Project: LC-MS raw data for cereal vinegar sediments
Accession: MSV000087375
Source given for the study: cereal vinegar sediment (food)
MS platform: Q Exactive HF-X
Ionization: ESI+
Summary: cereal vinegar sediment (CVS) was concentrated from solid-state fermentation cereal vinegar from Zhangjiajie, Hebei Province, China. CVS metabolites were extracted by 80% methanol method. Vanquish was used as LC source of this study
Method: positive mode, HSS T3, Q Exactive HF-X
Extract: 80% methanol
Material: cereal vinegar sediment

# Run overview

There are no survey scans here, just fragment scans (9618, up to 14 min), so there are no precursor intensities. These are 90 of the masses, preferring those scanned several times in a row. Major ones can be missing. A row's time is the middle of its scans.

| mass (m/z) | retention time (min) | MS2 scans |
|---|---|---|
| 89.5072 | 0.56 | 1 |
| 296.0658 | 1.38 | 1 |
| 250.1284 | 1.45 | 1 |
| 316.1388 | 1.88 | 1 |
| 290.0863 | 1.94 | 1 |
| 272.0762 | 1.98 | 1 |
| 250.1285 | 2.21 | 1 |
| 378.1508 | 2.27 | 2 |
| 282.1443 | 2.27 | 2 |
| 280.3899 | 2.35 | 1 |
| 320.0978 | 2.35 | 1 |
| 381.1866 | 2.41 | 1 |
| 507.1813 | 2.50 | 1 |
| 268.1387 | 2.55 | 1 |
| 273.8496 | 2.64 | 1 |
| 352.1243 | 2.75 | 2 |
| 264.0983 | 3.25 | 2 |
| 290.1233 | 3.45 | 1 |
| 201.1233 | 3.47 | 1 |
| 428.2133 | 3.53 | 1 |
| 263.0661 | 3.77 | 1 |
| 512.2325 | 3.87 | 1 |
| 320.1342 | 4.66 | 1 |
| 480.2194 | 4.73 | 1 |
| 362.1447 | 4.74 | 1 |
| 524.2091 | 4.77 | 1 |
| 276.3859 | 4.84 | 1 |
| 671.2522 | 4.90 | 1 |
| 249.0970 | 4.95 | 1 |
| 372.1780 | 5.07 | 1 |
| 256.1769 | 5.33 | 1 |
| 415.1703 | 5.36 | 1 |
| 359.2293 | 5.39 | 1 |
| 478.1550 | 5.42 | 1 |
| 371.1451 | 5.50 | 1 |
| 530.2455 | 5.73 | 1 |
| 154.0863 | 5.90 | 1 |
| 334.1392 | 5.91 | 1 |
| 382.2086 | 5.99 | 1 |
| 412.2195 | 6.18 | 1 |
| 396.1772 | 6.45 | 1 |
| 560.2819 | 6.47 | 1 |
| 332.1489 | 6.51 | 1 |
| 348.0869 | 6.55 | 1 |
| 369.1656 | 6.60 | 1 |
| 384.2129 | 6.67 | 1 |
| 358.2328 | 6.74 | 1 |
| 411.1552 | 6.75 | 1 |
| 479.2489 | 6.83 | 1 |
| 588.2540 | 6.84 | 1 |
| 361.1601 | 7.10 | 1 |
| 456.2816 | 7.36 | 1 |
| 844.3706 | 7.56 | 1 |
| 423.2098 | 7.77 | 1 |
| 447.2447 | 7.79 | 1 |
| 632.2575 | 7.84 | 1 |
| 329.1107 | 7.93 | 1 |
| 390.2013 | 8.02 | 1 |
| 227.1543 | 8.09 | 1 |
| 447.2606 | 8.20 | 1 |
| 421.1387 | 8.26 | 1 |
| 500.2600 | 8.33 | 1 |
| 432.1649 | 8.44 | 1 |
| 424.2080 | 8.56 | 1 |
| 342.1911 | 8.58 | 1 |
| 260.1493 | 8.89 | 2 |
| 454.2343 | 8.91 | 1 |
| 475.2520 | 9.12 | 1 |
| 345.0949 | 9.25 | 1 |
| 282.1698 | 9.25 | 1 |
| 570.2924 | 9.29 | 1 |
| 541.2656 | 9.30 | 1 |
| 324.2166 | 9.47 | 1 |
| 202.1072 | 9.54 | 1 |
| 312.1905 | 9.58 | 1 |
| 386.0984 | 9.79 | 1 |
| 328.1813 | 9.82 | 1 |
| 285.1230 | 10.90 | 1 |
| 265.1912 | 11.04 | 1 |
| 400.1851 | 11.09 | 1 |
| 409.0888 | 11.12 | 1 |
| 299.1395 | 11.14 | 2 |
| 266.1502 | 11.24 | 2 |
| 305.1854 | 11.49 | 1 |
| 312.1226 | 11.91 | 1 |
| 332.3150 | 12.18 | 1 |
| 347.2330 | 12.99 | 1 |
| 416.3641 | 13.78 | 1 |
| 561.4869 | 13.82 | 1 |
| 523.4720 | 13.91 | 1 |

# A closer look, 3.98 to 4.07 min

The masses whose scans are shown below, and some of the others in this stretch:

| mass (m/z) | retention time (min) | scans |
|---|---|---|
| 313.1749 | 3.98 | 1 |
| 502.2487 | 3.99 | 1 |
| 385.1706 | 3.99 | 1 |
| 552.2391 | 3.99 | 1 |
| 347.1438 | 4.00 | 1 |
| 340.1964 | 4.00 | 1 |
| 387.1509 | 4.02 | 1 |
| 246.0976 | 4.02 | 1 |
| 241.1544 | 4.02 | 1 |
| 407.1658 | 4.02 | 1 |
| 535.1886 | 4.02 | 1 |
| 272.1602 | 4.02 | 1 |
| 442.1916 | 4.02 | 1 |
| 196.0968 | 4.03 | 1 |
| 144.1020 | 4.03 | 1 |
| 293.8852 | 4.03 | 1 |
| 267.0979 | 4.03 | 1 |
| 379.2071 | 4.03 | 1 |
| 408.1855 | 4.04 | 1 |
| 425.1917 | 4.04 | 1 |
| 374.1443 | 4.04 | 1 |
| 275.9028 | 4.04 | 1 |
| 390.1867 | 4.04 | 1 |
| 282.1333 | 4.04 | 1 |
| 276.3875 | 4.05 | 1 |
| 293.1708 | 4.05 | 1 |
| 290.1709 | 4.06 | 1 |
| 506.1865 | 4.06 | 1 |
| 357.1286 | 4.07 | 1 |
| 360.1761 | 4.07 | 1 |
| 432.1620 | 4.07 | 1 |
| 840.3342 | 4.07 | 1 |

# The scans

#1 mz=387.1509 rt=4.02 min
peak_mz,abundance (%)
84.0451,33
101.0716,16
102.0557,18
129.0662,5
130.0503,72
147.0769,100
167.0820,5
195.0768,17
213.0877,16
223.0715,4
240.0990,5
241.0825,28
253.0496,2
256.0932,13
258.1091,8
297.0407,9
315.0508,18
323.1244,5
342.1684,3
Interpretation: Ion formula C15H23N4O8+; adduct and structure open.
Assigned peaks: 258.1091 C10H16N3O5+; 256.0932 C10H14N3O5+; 241.0825 C10H13N2O5+; 240.0990 C10H14N3O4+; 213.0877 C9H13N2O4+; 195.0768 C9H11N2O3+; 167.0820 C8H11N2O2+; 147.0769 C5H11N2O3+; 130.0503 C5H8NO3+; 129.0662 C5H9N2O2+; 102.0557 C4H8NO2+; 101.0716 C4H9N2O+; 84.0451 C4H6NO+
Candidates, with the chance of each: Glu-Glu-Gln, NC(=O)CCC(NC(=O)C(CCC(=O)O)NC(=O)C(N)CCC(=O)O)C(=O)O as [M+H-H2O]+ 20%; NC(=O)CCC(NC(=O)C(CCC(=O)O)NC(=O)C1CCC(=O)N1)C(=O)O as [M+H]+ (in silico) 9%; other 71%

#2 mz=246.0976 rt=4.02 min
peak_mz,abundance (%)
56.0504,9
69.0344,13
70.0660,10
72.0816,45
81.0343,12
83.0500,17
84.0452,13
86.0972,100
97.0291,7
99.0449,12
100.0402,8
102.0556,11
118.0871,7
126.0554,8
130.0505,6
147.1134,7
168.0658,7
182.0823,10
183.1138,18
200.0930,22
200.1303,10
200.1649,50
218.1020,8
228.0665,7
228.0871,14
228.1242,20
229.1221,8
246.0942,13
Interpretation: C10H16NO6+; most likely C10H15NO6 as [M+H]+. No structure assigned.
Assigned peaks: 228.0871 C10H14NO5+ (loss of H2O); 200.0930 C9H14NO4+ (loss of CH2O2); 182.0823 C9H12NO3+ (loss of CH2O2 + H2O); 168.0658 C8H10NO3+ (loss of C2H6O3); 130.0505 C5H8NO3+; 126.0554 C6H8NO2+; 118.0871 C5H12NO2+; 102.0556 C4H8NO2+; 100.0402 C4H6NO2+; 99.0449 C5H7O2+; 97.0291 C5H5O2+; 86.0972 C5H12N+; 84.0452 C4H6NO+; 83.0500 C5H7O+; 81.0343 C5H5O+; 72.0816 C4H10N+; 70.0660 C4H8N+; 69.0344 C4H5O+; 56.0504 C3H6N+

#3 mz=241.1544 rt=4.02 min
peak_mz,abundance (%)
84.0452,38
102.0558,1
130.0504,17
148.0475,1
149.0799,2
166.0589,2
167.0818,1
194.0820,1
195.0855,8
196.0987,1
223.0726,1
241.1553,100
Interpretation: Low-mass fragments fit 130.0504 C5H8NO3+, 84.0452 C4H6NO+. Often a marker: 84.0452 (glutamate or glutamine fragment); isomers are possible. No confident formula. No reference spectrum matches.

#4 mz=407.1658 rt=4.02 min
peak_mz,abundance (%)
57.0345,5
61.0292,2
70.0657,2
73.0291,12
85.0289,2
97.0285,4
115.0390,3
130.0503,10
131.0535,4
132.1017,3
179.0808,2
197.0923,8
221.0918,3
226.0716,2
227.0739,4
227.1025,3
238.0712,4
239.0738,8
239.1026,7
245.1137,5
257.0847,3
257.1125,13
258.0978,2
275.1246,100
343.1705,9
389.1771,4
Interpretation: C16H27N2O10+; most likely C16H26N2O10 as [M+H]+. No structure assigned.
Assigned peaks: 275.1246 C11H19N2O6+; 245.1137 C10H17N2O5+; 197.0923 C9H13N2O3+; 130.0503 C5H8NO3+; 73.0291 C3H5O2+; 57.0345 C3H5O+

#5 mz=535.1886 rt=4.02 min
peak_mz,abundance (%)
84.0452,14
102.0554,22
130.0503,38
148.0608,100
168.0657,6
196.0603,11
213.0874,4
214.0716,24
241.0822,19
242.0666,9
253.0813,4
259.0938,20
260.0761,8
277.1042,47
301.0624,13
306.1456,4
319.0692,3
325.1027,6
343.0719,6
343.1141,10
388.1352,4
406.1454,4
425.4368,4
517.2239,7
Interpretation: C20H31N4O13+; most likely C20H30N4O13 as [M+H]+. No structure assigned. Class: Carboxylic acids and derivatives.
Assigned peaks: 343.1141 C14H19N2O8+; 277.1042 C10H17N2O7+; 259.0938 C10H15N2O6+; 242.0666 C10H12NO6+; 241.0822 C10H13N2O5+; 214.0716 C9H12NO5+; 196.0603 C7H8N4O3+•; 168.0657 C8H10NO3+; 148.0608 C5H10NO4+; 130.0503 C5H8NO3+; 102.0554 C4H8NO2+; 84.0452 C4H6NO+
Candidates for C20H30N4O13 [M+H]+, with the chance of each: NC(CCC(=O)NC(CCC(=O)NC(CCC(=O)NC(CCC(=O)O)C(=O)O)C(=O)O)C(=O)O)C(=O)O (in silico) 15%; NC(CCC(=O)NC(CCC(=O)NC(CCC(=O)O)C(=O)NC(CCC(=O)O)C(=O)O)C(=O)O)C(=O)O 14%; NC(CCC(=O)NC(CCC(=O)O)C(=O)NC(CCC(=O)NC(CCC(=O)O)C(=O)O)C(=O)O)C(=O)O 10%; other 61%

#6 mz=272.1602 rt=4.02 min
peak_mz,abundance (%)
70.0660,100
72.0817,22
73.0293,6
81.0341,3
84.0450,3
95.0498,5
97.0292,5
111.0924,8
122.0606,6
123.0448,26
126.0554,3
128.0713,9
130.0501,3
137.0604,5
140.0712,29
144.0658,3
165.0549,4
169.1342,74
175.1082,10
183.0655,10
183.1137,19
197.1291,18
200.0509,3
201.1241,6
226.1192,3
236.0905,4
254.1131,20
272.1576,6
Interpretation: Ion formula probably C12H22N3O4+. This ion alone may not settle the call.
Assigned peaks: 201.1241 C9H17N2O3+ (loss of C3H5NO); 197.1291 C10H17N2O2+ (loss of C2H5NO2); 183.1137 C9H15N2O2+ (loss of C3H7NO2); 183.0655 C9H11O4+ (loss of C3H11N3); 175.1082 C7H15N2O3+ (loss of C5H7NO); 169.1342 C9H17N2O+; 140.0712 C7H10NO2+; 137.0604 C8H9O2+; 128.0713 C6H10NO2+; 123.0448 C7H7O2+; 122.0606 C7H8NO+; 111.0924 C6H11N2+; 97.0292 C5H5O2+; 95.0498 C6H7O+; 73.0293 C3H5O2+; 72.0817 C4H10N+; 70.0660 C4H8N+

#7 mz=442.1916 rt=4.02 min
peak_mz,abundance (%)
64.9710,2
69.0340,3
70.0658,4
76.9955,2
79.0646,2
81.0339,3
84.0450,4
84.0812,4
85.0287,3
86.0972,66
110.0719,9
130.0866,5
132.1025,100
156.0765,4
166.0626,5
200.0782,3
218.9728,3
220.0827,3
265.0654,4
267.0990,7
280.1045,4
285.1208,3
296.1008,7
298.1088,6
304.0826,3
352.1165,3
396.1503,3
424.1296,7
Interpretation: Low-mass fragments fit 132.1025 C6H14NO2+, 130.0866 C6H12NO2+, 110.0719 C5H8N3+, 86.0972 C5H12N+. Often a marker: 86.0972 (leucine or isoleucine immonium); isomers are possible. No confident formula. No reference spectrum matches.

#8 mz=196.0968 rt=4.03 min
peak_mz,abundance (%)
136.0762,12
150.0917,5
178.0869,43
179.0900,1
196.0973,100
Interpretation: Ion formula C10H14NO3+; adduct and structure open.
Assigned peaks: 196.0973 C10H14NO3+ precursor; 178.0869 C10H12NO2+ (loss of H2O); 150.0917 C9H12NO+ (loss of CH2O2); 136.0762 C8H10NO+ (loss of C2H4O2)

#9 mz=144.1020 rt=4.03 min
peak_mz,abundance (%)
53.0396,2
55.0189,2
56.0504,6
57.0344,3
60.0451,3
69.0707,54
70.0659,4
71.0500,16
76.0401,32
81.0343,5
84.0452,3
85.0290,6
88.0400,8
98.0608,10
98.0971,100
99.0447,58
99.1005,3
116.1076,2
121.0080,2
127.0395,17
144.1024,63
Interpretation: Ion formula C7H14NO2+; adduct and structure open. Class: Carboxylic acids and derivatives.
Assigned peaks: 144.1024 C7H14NO2+ precursor; 99.0447 C5H7O2+ (loss of C2H7N); 98.0971 C6H12N+ (loss of CH2O2); 98.0608 C5H8NO+ (loss of C2H6O); 88.0400 C3H6NO2+ (loss of C4H8); 85.0290 C4H5O2+ (loss of C3H9N); 81.0343 C5H5O+; 76.0401 C2H6NO2+ (loss of C5H8); 71.0500 C4H7O+ (loss of C3H7NO); 70.0659 C4H8N+ (loss of C3H6O2); 69.0707 C5H9+ (loss of C2H5NO2); 56.0504 C3H6N+ (loss of C4H8O2)

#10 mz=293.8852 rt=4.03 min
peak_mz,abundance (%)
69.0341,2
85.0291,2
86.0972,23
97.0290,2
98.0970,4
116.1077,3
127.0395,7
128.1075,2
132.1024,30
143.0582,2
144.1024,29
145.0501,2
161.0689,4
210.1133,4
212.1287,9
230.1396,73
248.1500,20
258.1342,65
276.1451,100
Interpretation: Low-mass fragments fit 86.0972 C5H12N+. Often a marker: 86.0972 (leucine or isoleucine immonium); isomers are possible. No confident formula. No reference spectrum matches.

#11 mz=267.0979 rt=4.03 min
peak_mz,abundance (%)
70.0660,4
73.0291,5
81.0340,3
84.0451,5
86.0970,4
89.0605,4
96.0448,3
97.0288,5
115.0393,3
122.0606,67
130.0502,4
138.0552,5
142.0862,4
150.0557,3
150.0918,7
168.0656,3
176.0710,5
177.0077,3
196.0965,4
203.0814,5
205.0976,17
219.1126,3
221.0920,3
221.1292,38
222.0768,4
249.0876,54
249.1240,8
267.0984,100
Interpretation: Ion formula C12H15N2O5+; adduct and structure open.
Assigned peaks: 267.0984 C12H15N2O5+ precursor; 249.0876 C12H13N2O4+ (loss of H2O); 222.0768 C11H12NO4+ (loss of CH3NO); 205.0976 C11H13N2O2+ (loss of CH2O3); 176.0710 C10H10NO2+ (loss of C2H5NO3); 168.0656 C8H10NO3+ (loss of C4H5NO2); 150.0918 C9H12NO+; 150.0557 C8H8NO2+; 142.0862 C7H12NO2+; 138.0552 C7H8NO2+; 130.0502 C5H8NO3+; 122.0606 C7H8NO+; 115.0393 C5H7O3+; 97.0288 C5H5O2+; 96.0448 C5H6NO+; 89.0605 C4H9O2+; 84.0451 C4H6NO+; 73.0291 C3H5O2+; 70.0660 C4H8N+

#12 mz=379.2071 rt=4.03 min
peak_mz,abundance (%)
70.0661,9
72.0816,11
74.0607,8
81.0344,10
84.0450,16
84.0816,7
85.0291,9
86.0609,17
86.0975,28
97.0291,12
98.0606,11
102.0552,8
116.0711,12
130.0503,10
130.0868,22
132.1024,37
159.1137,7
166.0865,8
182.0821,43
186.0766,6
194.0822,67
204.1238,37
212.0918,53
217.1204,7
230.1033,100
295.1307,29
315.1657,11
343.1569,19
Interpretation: Low-mass fragments fit 159.1137 C7H15N2O2+, 132.1024 C6H14NO2+, 130.0868 C6H12NO2+, 130.0503 C5H8NO3+, 116.0711 C5H10NO2+, 102.0552 C4H8NO2+, 98.0606 C5H8NO+, 97.0291 C5H5O2+, 86.0609 C4H8NO+, 85.0291 C4H5O2+, 84.0816 C5H10N+, 84.0450 C4H6NO+, 81.0344 C5H5O+, 74.0607 C3H8NO+, 72.0816 C4H10N+, 70.0661 C4H8N+. Often a marker: 84.0450 (glutamate or glutamine fragment); isomers are possible. No confident formula. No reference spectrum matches.

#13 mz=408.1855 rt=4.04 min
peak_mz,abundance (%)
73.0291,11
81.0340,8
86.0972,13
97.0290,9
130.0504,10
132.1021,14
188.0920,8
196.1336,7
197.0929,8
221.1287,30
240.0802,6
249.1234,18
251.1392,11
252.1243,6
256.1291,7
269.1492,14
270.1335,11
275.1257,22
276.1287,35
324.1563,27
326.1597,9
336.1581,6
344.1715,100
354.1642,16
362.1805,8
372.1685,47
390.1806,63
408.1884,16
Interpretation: Neutral losses: CH2O2 + H2O to 344.1715. Low-mass fragments fit 130.0504 C5H8NO3+, 97.0290 C5H5O2+, 86.0972 C5H12N+, 81.0340 C5H5O+, 73.0291 C3H5O2+. No confident formula. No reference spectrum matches.

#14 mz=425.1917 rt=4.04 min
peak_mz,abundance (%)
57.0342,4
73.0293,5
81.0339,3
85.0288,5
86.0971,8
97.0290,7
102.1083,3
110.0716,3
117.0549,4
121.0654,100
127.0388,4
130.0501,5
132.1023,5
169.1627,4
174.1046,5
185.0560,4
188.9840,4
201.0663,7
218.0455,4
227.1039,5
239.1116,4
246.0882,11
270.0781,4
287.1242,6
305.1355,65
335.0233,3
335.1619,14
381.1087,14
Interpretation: Low-mass fragments fit 132.1023 C6H14NO2+, 130.0501 C5H8NO3+, 121.0654 C8H9O+, 97.0290 C5H5O2+, 86.0971 C5H12N+, 85.0288 C4H5O2+. No confident formula. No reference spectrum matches.

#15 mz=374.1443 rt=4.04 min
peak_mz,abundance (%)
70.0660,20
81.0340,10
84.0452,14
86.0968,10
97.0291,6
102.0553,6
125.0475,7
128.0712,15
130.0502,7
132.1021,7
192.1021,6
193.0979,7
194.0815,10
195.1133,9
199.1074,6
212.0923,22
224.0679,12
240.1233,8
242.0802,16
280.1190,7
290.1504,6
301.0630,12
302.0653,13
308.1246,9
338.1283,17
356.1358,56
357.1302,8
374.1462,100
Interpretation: Formula only (level 4): C16H23NO9, [M+H]+.
Assigned peaks: 374.1462 C16H24NO9+ precursor; 356.1358 C16H22NO8+ (loss of H2O); 302.0653 C12H14O9+•; 280.1190 C14H18NO5+ (loss of C2H6O4); 242.0802 C11H14O6+•; 240.1233 C12H18NO4+; 212.0923 C10H14NO4+; 194.0815 C10H12NO3+; 192.1021 C11H14NO2+; 132.1021 C6H14NO2+; 130.0502 C5H8NO3+; 128.0712 C6H10NO2+; 125.0475 C6H7NO2+•; 102.0553 C4H8NO2+; 97.0291 C5H5O2+; 86.0968 C5H12N+; 84.0452 C4H6NO+; 81.0340 C5H5O+; 70.0660 C4H8N+

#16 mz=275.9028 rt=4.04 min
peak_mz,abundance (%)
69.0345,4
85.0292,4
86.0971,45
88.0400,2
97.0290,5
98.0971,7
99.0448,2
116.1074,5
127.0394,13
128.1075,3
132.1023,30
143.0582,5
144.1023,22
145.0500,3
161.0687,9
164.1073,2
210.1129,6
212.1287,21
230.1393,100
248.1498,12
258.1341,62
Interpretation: No confident formula. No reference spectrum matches.

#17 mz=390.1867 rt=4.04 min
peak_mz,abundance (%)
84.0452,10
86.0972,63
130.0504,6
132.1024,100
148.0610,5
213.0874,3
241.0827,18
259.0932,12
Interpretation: [M+H]+ of C16H27N3O8; a weak lead is Glu-Glu-Ile, CCC(C)C(NC(=O)C(CCC(=O)O)NC(=O)C(N)CCC(=O)O)C(=O)O or something close to it.
Assigned peaks: 259.0932 C10H15N2O6+; 241.0827 C10H13N2O5+; 148.0610 C5H10NO4+; 132.1024 C6H14NO2+; 130.0504 C5H8NO3+; 86.0972 C5H12N+; 84.0452 C4H6NO+
Candidates for C16H27N3O8 [M+H]+, with the chance of each: Glu-Glu-Ile, CCC(C)C(NC(=O)C(CCC(=O)O)NC(=O)C(N)CCC(=O)O)C(=O)O 30%; Glu-Glu-Leu, CC(C)CC(NC(=O)C(CCC(=O)O)NC(=O)C(N)CCC(=O)O)C(=O)O 10%; Glu-Ile-Glu, CCC(C)C(NC(=O)C(N)CCC(=O)O)C(=O)NC(CCC(=O)O)C(=O)O 3%; other 57%

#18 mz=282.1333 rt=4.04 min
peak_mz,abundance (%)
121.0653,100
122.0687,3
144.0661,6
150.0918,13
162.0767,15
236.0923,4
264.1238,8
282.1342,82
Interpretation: Ion formula C14H20NO5+; adduct and structure open.
Assigned peaks: 282.1342 C14H20NO5+ precursor; 264.1238 C14H18NO4+ (loss of H2O); 236.0923 C12H14NO4+ (loss of C2H6O); 162.0767 C6H12NO4+; 150.0918 C9H12NO+; 144.0661 C6H10NO3+; 121.0653 C8H9O+

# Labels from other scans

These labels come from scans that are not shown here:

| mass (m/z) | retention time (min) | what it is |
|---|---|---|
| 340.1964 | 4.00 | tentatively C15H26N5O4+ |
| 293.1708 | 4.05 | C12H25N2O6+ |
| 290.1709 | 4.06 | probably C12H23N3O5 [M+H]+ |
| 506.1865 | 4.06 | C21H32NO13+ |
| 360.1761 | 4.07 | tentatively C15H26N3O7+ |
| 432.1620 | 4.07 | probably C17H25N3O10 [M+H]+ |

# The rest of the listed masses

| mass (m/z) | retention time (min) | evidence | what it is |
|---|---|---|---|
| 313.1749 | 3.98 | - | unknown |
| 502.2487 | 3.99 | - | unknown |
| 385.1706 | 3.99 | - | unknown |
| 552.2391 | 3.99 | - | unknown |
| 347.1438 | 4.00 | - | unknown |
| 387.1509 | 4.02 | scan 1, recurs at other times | C15H23N4O8+ (perhaps background, or a peak's tail) |
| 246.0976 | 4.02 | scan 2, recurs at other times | probably C10H15NO6 [M+H]+ (perhaps background, or a peak's tail) |
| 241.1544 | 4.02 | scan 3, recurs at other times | unknown (perhaps background, or a peak's tail) |
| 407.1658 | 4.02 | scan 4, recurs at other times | probably C16H26N2O10 [M+H]+ (perhaps background, or a peak's tail) |
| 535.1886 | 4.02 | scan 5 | probably C20H30N4O13 [M+H]+ |
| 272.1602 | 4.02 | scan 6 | tentatively C12H22N3O4+ |
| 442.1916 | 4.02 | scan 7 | unknown |
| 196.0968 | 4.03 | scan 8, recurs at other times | C10H14NO3+ (perhaps background, or a peak's tail) |
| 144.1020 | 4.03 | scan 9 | C7H14NO2+ |
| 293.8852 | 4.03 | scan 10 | unknown |
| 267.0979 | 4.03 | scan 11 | C12H15N2O5+ |
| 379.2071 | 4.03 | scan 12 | unknown |
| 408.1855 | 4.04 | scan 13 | unknown |
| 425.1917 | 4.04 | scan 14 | unknown |
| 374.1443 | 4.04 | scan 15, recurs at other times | probably C16H23NO9 [M+H]+ (perhaps background, or a peak's tail) |
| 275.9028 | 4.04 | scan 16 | unknown |
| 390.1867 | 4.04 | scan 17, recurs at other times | tentatively Glu-Glu-Ile or an isomer, C16H27N3O8 [M+H]+ (perhaps background, or a peak's tail) |
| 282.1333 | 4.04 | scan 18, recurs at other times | C14H20NO5+ (perhaps background, or a peak's tail) |
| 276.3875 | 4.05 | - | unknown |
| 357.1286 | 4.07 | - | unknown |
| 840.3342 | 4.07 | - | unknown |